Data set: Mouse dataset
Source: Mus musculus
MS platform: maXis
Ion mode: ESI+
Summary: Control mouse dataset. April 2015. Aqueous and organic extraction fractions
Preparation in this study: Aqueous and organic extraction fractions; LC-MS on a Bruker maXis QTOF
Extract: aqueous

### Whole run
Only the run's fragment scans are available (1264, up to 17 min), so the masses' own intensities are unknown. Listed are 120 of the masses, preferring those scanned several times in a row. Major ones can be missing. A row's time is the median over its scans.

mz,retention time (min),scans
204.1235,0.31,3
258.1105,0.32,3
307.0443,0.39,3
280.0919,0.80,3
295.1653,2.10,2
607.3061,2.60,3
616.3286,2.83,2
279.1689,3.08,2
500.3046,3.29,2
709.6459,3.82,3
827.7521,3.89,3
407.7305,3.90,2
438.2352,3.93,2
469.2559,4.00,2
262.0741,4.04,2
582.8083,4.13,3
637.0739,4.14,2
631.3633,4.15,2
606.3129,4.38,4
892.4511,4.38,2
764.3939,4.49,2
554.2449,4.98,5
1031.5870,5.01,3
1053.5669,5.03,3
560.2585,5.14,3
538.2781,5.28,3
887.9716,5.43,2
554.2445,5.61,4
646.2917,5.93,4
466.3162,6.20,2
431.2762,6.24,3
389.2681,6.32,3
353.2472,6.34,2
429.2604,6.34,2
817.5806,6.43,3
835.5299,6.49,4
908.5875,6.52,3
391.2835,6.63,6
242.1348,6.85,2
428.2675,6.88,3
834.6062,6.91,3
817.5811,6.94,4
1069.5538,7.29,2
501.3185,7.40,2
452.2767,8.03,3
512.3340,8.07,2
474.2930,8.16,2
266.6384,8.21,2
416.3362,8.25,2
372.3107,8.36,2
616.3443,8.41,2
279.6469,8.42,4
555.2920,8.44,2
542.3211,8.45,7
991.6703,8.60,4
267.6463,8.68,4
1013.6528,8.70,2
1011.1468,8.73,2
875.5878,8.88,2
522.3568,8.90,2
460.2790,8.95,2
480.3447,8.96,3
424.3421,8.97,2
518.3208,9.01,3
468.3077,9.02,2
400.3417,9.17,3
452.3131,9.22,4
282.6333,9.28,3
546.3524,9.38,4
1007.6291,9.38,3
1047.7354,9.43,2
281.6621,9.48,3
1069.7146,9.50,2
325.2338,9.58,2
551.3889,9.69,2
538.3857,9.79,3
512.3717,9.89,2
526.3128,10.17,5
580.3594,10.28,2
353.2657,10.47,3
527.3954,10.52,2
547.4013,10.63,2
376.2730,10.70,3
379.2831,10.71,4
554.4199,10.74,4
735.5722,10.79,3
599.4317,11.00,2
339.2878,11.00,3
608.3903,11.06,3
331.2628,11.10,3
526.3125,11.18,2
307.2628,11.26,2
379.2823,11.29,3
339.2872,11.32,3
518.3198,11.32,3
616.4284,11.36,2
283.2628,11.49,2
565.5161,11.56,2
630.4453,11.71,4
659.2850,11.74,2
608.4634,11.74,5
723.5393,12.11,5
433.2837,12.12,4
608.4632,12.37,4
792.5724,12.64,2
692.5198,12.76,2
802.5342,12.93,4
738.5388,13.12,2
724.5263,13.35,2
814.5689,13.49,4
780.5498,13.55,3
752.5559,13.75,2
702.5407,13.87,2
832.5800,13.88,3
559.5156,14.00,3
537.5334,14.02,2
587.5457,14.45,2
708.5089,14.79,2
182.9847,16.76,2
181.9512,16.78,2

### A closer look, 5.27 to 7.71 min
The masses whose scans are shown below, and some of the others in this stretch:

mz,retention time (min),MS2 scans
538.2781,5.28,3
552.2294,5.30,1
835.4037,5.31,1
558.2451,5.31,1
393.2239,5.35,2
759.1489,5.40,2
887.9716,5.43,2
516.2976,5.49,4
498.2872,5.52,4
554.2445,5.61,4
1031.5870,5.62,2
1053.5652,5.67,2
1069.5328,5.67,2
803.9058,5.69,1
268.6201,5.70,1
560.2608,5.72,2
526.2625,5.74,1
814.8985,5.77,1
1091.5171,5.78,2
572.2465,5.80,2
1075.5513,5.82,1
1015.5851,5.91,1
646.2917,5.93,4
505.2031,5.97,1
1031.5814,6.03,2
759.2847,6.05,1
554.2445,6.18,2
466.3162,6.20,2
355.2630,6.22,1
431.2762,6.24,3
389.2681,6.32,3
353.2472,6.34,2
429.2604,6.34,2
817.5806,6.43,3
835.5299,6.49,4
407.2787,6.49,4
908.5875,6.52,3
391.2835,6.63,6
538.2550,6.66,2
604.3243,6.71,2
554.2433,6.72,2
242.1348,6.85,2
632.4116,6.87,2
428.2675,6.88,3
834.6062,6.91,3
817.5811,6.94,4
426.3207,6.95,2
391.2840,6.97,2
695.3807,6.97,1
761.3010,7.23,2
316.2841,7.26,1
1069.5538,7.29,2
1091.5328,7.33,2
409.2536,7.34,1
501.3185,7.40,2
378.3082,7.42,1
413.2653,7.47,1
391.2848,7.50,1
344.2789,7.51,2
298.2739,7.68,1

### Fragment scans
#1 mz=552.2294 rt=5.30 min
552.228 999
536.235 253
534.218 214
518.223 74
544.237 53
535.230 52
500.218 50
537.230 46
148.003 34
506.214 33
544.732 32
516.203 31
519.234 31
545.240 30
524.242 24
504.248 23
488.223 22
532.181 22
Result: Losses from the precursor: H2O to 534.218. Candidate ion formulas, none certain: C27H35N3NaO8+ 0.32; C30H32F2N3O5+ 0.25; C27H33F3N3O6+ 0.16.

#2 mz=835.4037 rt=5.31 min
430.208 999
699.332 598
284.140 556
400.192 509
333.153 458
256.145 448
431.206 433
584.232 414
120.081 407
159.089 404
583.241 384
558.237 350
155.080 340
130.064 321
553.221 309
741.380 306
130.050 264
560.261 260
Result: Low-mass fragments fit 120.081 C8H10N+. Often a marker: 120.081 (phenylalanine immonium); isomers are possible.

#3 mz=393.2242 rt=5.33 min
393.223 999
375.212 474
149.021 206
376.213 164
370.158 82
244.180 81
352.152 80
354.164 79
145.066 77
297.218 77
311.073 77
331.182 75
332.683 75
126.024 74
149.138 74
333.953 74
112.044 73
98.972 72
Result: Ion formula probably C20H34NaO6+. This scan alone may not settle the call.

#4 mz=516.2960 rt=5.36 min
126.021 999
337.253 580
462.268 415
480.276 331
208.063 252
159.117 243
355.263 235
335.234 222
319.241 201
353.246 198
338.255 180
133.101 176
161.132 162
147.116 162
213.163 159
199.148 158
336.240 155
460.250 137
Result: Neutral formula C26H45NO7S ([M+H]+); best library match taurohyocholic acid, SMILES CC(CCC(=O)NCCS(=O)(=O)O)C1CCC2C3C(O)C(O)C4CC(O)CCC4(C)C3CCC12C. Class: Steroids and steroid derivatives.
Annotated peaks:
  m/z 126.021 C2H8NO3S+
  m/z 133.101 C10H13+
  m/z 147.116 C11H15+
  m/z 159.117 C12H15+
  m/z 161.132 C12H17+
  m/z 199.148 C15H19+
  m/z 208.063 C7H14NO4S+ (piece *C(C)CCC(=O)NCCS(=O)(=O)O)
  m/z 213.163 C16H21+
  m/z 462.268 C26H40NO4S+ (3 H2O lost)
  m/z 480.276 C26H42NO5S+ (2 H2O lost)

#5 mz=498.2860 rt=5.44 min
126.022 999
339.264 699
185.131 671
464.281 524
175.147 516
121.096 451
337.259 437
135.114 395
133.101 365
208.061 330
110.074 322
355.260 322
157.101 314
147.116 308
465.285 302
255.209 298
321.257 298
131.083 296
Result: Ion formula probably C26H44NO6S+. Estimated probability 0.80. Likely class: Steroids and steroid derivatives.
Annotated peaks:
  m/z 126.022 C2H8NO3S+
  m/z 133.101 C10H13+
  m/z 147.116 C11H15+
  m/z 157.101 C12H13+
  m/z 175.147 C13H19+
  m/z 185.131 C14H17+
  m/z 255.209 C19H27+
  m/z 321.257 C24H33+
  m/z 339.264 C24H35O+
  m/z 355.260 C24H35O2+

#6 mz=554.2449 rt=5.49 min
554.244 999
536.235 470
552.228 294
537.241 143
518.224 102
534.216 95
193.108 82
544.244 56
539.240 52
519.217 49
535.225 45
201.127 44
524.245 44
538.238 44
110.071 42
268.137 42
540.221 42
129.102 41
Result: Losses from the precursor: H2O to 536.235, 2 H2O to 518.224. Candidate ion formulas, none certain: C30H34F2N3O5+ 0.15.

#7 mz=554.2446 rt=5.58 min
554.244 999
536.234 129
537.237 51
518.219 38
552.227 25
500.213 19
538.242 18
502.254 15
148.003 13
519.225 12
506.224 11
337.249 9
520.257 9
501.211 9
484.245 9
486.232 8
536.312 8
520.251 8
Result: Losses from the precursor: H2O to 536.234, 2 H2O to 518.219, 3 H2O to 500.213. Candidate ion formulas, none certain: C23H40NO14+ 0.82. Top candidate: [M+H]+ of C23H39NO14. Assuming C23H40NO14+: assigned product ions: 536.234 C23H38NO13+, 518.219 C23H36NO12+, 506.224 C22H36NO12+, 501.211 C20H37O14+, 500.213 C23H34NO11+.

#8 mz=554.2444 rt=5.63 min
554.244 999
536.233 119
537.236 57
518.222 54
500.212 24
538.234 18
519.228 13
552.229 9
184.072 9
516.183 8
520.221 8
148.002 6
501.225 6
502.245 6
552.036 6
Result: Losses from the precursor: H2O to 536.233, 2 H2O to 518.222, 3 H2O to 500.212. Candidate ion formulas, none certain: C23H40NO14+ 0.81. Top candidate: [M+H]+ of C23H39NO14. Assuming C23H40NO14+: assigned product ions: 536.233 C23H38NO13+, 518.222 C23H36NO12+, 500.212 C23H34NO11+.

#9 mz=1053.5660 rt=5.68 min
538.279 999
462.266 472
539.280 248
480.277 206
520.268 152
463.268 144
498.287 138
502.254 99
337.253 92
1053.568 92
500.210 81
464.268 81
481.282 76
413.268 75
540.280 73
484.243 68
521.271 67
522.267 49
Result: Composition C52H90N2NaO14S2+; not identified further. Much of the strong signal is not assigned to this ion.

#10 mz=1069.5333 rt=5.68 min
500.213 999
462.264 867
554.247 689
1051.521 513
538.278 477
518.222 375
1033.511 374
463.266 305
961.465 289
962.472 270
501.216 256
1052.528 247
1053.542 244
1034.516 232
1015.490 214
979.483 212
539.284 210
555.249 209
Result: Losses from the precursor: H2O to 1051.521, 2 H2O to 1033.511.

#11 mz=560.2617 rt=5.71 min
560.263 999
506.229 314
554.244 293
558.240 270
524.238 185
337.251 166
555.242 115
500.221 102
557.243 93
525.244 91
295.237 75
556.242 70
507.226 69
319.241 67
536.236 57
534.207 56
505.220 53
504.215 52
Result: Losses from the precursor: 2 H2O to 524.238, 3 H2O to 506.229.

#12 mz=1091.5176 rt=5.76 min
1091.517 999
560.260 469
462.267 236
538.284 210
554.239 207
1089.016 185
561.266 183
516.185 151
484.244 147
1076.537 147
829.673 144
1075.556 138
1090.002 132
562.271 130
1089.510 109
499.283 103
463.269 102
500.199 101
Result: Ion formula probably C52H89KN2NaO14S2+. Another ion of the same compound would help confirm this.

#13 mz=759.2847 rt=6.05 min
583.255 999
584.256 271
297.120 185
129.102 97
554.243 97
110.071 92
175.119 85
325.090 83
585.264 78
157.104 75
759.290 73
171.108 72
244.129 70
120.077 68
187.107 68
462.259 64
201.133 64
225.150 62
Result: Losses from the precursor: C6H8O6 to 583.255. Candidate ion formulas, none certain: C42H44N2NaO10+ 0.20.

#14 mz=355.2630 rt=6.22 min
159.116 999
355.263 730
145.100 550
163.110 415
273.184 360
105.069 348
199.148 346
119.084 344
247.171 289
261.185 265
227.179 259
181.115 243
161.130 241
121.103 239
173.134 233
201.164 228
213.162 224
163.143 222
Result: Composition C24H35O2+; not identified further. Estimated probability 0.98. Likely class: Steroids and steroid derivatives.
Annotated peaks:
  m/z 105.069 C8H9+
  m/z 119.084 C9H11+
  m/z 145.100 C11H13+
  m/z 159.116 C12H15+ (C12H20O2 lost)
  m/z 163.110 C11H15O+ (C13H20O lost)
  m/z 199.148 C15H19+ (C9H16O2 lost)
  m/z 201.164 C15H21+ (C9H14O2 lost)
  m/z 213.162 C16H21+ (C8H14O2 lost)
  m/z 227.179 C17H23+ (C7H12O2 lost)
  m/z 261.185 C17H25O2+ (C7H10 lost)
  m/z 273.184 C18H25O2+ (C6H10 lost)
  m/z 355.263 C24H35O2+ precursor

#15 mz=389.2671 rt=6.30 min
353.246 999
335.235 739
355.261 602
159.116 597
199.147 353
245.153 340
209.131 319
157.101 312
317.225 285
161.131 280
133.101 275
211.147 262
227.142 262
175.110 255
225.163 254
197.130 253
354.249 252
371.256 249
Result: Composition C24H37O4+; not identified further. Estimated probability 1.00. Likely class: Steroids and steroid derivatives.
Annotated peaks:
  m/z 133.101 C10H13+
  m/z 157.101 C12H13+
  m/z 159.116 C12H15+
  m/z 161.131 C12H17+
  m/z 175.110 C12H15O+
  m/z 197.130 C15H17+ (C9H20O4 lost)
  m/z 199.147 C15H19+ (C9H18O4 lost)
  m/z 209.131 C16H17+
  m/z 211.147 C16H19+ (C8H18O4 lost)
  m/z 225.163 C17H21+ (C7H16O4 lost)
  m/z 227.142 C16H19O+ (C8H18O3 lost)
  m/z 245.153 C16H21O2+ (C8H16O2 lost)
  m/z 317.225 C24H29+
  m/z 335.235 C24H31O+ (3 H2O lost)
  m/z 353.246 C24H33O2+ (2 H2O lost)
  m/z 371.256 C24H35O3+ (H2O lost)

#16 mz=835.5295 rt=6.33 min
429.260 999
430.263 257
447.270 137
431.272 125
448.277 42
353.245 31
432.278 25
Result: Composition C48H76NaO10+; not identified further. Estimated probability 0.97.

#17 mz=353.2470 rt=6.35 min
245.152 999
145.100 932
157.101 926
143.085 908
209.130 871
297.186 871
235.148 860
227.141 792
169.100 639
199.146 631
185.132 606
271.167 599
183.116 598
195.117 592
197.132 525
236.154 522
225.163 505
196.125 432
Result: Composition C24H33O2+; not identified further. Estimated probability 1.00. Likely class: Steroids and steroid derivatives. May be an in-source fragment.
Annotated peaks:
  m/z 143.085 C11H11+
  m/z 145.100 C11H13+
  m/z 157.101 C12H13+ (C12H20O2 lost)
  m/z 169.100 C13H13+ (C11H20O2 lost)
  m/z 183.116 C14H15+ (C10H18O2 lost)
  m/z 185.132 C14H17+ (C10H16O2 lost)
  m/z 195.117 C15H15+ (C9H18O2 lost)
  m/z 197.132 C15H17+ (C9H16O2 lost)
  m/z 199.146 C15H19+ (C9H14O2 lost)
  m/z 209.130 C16H17+ (C8H16O2 lost)
  m/z 225.163 C17H21+ (C7H12O2 lost)
  m/z 227.141 C16H19O+ (C8H14O lost)
  m/z 235.148 C18H19+ (C6H14O2 lost)
  m/z 245.152 C16H21O2+ (C8H12 lost)
  m/z 271.167 C18H23O2+ (C6H10 lost)
  m/z 297.186 C20H25O2+ (C4H8 lost)

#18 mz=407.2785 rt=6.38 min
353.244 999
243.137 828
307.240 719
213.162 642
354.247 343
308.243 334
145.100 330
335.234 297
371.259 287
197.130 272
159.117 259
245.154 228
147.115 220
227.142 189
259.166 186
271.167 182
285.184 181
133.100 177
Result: Level 3: C24H38O5 | [M+H]+ | 3-alpha-7-beta-12-keto or isomer | CC(CCC(=O)O)C1CCC2C3C(O)CC4CC(O)CCC4(C)C3CC(=O)C12C. Compound class: Steroids and steroid derivatives.
Annotated peaks:
  m/z 133.100 C10H13+
  m/z 145.100 C11H13+
  m/z 147.115 C11H15+
  m/z 159.117 C12H15+
  m/z 197.130 C15H17+
  m/z 213.162 C16H21+ (C8H18O5 lost)
  m/z 245.154 C16H21O2+ (C8H18O3 lost)
  m/z 307.240 C23H31+
  m/z 335.234 C24H31O+
  m/z 353.244 C24H33O2+ (3 H2O lost)
  m/z 371.259 C24H35O3+ (2 H2O lost)

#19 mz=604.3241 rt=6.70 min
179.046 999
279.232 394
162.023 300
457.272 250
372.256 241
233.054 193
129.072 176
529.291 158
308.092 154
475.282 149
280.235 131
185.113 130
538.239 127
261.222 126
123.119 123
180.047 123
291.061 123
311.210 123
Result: Losses from the precursor: C2H5NO2 to 529.291, C5H7NO3 to 475.282.

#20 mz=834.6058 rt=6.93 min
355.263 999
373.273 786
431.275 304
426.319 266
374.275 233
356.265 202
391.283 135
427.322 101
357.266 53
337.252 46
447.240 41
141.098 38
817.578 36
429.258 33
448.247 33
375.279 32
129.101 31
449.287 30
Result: Composition C48H84NO10+; not identified further. Estimated probability 0.97. Likely class: Steroids and steroid derivatives.
Annotated peaks:
  m/z 337.252 C24H33O+
  m/z 355.263 C24H35O2+
  m/z 373.273 C24H37O3+
  m/z 391.283 C24H39O4+
  m/z 426.319 C24H44NO5+

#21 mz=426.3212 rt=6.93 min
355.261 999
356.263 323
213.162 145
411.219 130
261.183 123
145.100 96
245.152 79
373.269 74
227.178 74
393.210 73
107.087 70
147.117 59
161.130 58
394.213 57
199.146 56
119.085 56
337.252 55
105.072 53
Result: cholic acid, CC(CCC(=O)O)C1CCC2C3C(O)CC4CC(O)CCC4(C)C3CC(O)C12C or a close isomer (C24H40O5, [M+NH4]+). Estimated probability 0.98.
Annotated peaks:
  m/z 119.085 C9H11+
  m/z 145.100 C11H13+
  m/z 147.117 C11H15+
  m/z 199.146 C15H19+
  m/z 213.162 C16H21+
  m/z 227.178 C17H23+
  m/z 337.252 C24H33O+
  m/z 355.261 C24H35O2+
  m/z 373.269 C24H37O3+ (2 H2O + NH3 lost)
Chance of each structure for C24H40O5 [M+NH4]+:
  cholic acid, CC(CCC(=O)O)C1CCC2C3C(O)CC4CC(O)CCC4(C)C3CC(O)C12C, p=28%
  CC(CCC(=O)O)C1C(O)CC2C3C(O)CC4CCCCC4(C)C3CC(O)C21C, p=7%
  CC(CCC(=O)O)C1CC(O)C2C3CCC4CC(O)CCC4(C)C3C(O)CC12C, p=7%
  1,3,12-Trihydroxycholan-24-oic acid, CC(CCC(=O)O)C1CCC2C3CCC4CC(O)CC(O)C4(C)C3CC(O)C12C, p=6%
  avicholic acid, CC(CCC(=O)O)C1C(O)CC2C3C(O)CC4CC(O)CCC4(C)C3CCC21C, p=6%
  other, p=46%

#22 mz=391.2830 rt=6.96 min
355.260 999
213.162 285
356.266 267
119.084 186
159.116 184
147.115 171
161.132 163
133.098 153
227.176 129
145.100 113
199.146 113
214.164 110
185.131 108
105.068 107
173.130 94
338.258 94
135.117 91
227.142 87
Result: Elutes with scan 21, and the two masses fit one molecule, C24H40O5, as [M+NH4]+ there and [M+H-H2O]+ here. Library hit: cholic acid; C24H40O5; [M+H-H2O]+; CC(CCC(=O)O)C1CCC2C3C(O)CC4CC(O)CCC4(C)C3CC(O)C12C. Ambiguous: Cygnocholic acid (CC(CCC(=O)O)C1CC(O)C2C3C(O)CC4CC(O)CCC4(C)C3CCC12C) fits too.
Annotated peaks:
  m/z 119.084 C9H11+
  m/z 135.117 C10H15+
  m/z 145.100 C11H13+
  m/z 147.115 C11H15+
  m/z 159.116 C12H15+
  m/z 161.132 C12H17+
  m/z 173.130 C13H17+
  m/z 185.131 C14H17+
  m/z 199.146 C15H19+ (C9H20O4 lost)
  m/z 213.162 C16H21+ (C8H18O4 lost)
  m/z 227.176 C17H23+ (C7H16O4 lost)
  m/z 355.260 C24H35O2+ (2 H2O lost)

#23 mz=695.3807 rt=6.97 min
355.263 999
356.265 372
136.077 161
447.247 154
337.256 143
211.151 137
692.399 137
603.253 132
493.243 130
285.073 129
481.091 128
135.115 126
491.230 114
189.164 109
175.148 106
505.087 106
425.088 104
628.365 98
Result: Formula only (level 4): C39H47FN8O3, [M+H]+.
Annotated peaks:
  m/z 136.077 C5H11FNO2+
  m/z 337.256 C18H33N4O2+
  m/z 425.088 C21H10FN8O2+
  m/z 628.365 C37H47FN5O3+ (C2HN3 lost)

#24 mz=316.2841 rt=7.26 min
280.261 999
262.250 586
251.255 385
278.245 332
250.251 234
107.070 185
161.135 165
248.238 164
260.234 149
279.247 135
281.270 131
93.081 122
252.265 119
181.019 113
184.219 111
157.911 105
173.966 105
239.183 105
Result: Ion formula probably C18H38NO3+. Estimated probability 0.84.
Annotated peaks:
  m/z 107.070 C4H11O3+
  m/z 248.238 C17H30N+
  m/z 250.251 C17H32N+
  m/z 252.265 C17H34N+ (CH2O2 + H2O lost)
  m/z 262.250 C18H32N+ (3 H2O lost)
  m/z 280.261 C18H34NO+ (2 H2O lost)
Chance of each structure for C18H34O3 [M+NH4]+:
  FA 18:1+1O, CCCCCCCCC1OC1CCCCCCCC(=O)O, p=11%
  other, p=89%

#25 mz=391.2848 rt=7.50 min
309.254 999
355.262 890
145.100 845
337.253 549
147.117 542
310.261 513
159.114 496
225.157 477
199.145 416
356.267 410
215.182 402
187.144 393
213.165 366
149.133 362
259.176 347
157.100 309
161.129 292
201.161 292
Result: Composition C24H39O4+; not identified further.

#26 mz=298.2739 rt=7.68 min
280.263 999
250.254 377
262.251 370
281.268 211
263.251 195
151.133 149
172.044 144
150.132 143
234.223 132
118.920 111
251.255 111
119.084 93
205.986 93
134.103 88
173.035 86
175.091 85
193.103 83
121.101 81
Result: Composition C18H36NO2+; not identified further. Estimated probability 0.97.
Annotated peaks:
  m/z 119.084 C9H11+
  m/z 121.101 C9H13+
  m/z 234.223 C16H28N+
  m/z 262.251 C18H32N+ (2 H2O lost)
  m/z 280.263 C18H34NO+ (H2O lost)

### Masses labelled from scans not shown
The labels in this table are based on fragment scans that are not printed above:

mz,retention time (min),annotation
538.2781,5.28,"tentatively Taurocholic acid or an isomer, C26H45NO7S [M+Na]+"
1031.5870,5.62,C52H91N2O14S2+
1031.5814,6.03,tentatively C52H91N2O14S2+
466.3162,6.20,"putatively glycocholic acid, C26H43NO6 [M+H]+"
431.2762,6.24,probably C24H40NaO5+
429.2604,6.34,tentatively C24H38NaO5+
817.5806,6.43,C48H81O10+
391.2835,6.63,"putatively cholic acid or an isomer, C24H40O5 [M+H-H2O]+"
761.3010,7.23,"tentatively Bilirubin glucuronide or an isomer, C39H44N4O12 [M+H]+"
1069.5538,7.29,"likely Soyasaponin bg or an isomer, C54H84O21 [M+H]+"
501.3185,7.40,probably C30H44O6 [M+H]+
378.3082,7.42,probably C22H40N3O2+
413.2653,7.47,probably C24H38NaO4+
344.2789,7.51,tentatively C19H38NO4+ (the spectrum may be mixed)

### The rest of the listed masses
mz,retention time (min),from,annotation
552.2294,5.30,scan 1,no label
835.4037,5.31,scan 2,no label
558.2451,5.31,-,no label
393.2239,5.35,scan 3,tentatively C20H34NaO6+
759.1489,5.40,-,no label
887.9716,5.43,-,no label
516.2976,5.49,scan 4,"putatively taurohyocholic acid, C26H45NO7S [M+H]+"
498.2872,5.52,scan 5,tentatively C26H44NO6S+
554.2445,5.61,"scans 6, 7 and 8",no label
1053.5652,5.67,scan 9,probably C52H90N2NaO14S2+ (the spectrum may be mixed)
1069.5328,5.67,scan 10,no label
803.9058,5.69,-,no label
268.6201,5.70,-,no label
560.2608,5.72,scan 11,no label
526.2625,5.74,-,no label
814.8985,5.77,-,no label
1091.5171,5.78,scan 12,tentatively C52H89KN2NaO14S2+
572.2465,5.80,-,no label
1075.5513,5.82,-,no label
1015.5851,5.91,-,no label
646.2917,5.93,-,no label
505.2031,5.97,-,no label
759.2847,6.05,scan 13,no label
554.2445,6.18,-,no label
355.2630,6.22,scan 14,C24H35O2+
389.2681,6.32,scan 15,C24H37O4+
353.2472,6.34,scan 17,C24H33O2+
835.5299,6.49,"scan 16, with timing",probably [2M+Na]+ of the molecule that gives 407.2787 (tentatively 3-alpha-7-beta-12-keto or an isomer)
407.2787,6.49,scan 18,"tentatively 3-alpha-7-beta-12-keto or an isomer, C24H38O5 [M+H]+"
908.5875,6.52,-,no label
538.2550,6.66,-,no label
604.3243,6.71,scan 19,no label
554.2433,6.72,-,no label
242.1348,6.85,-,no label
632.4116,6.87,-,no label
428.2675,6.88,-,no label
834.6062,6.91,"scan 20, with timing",probably [2M+NH4]+ of the molecule that gives 426.3207 (cholic acid or an isomer)
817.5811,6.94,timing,probably [2M+H]+ of the molecule that gives 426.3207 (cholic acid or an isomer)
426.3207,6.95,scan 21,"cholic acid or an isomer, C24H40O5 [M+NH4]+"
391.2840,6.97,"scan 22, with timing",probably [M+H-H2O]+ of the molecule that gives 426.3207 (cholic acid or an isomer)
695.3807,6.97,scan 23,probably C39H47FN8O3 [M+H]+
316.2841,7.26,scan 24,tentatively C18H38NO3+
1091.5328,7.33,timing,probably [M+Na]+ of the molecule that gives 1069.5538 (likely Soyasaponin bg or an isomer)
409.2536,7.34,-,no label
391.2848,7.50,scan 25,probably C24H39O4+
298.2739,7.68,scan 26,C18H36NO2+

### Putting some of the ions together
- At 6.49 min, 2 masses probably come from one molecule, tentatively 3-alpha-7-beta-12-keto or an isomer (C24H38O5): 407.2787 [M+H]+ and 835.5299 [2M+Na]+.
- At 6.95 min, 4 masses probably come from one molecule, cholic acid or an isomer (C24H40O5): 426.3207 [M+NH4]+, 391.2840 [M+H-H2O]+, 817.5811 [2M+H]+ and 834.6062 [2M+NH4]+.
- At 7.29 min, 2 masses probably come from one molecule, likely Soyasaponin bg or an isomer (C54H84O21): 1069.5538 [M+H]+ and 1091.5328 [M+Na]+.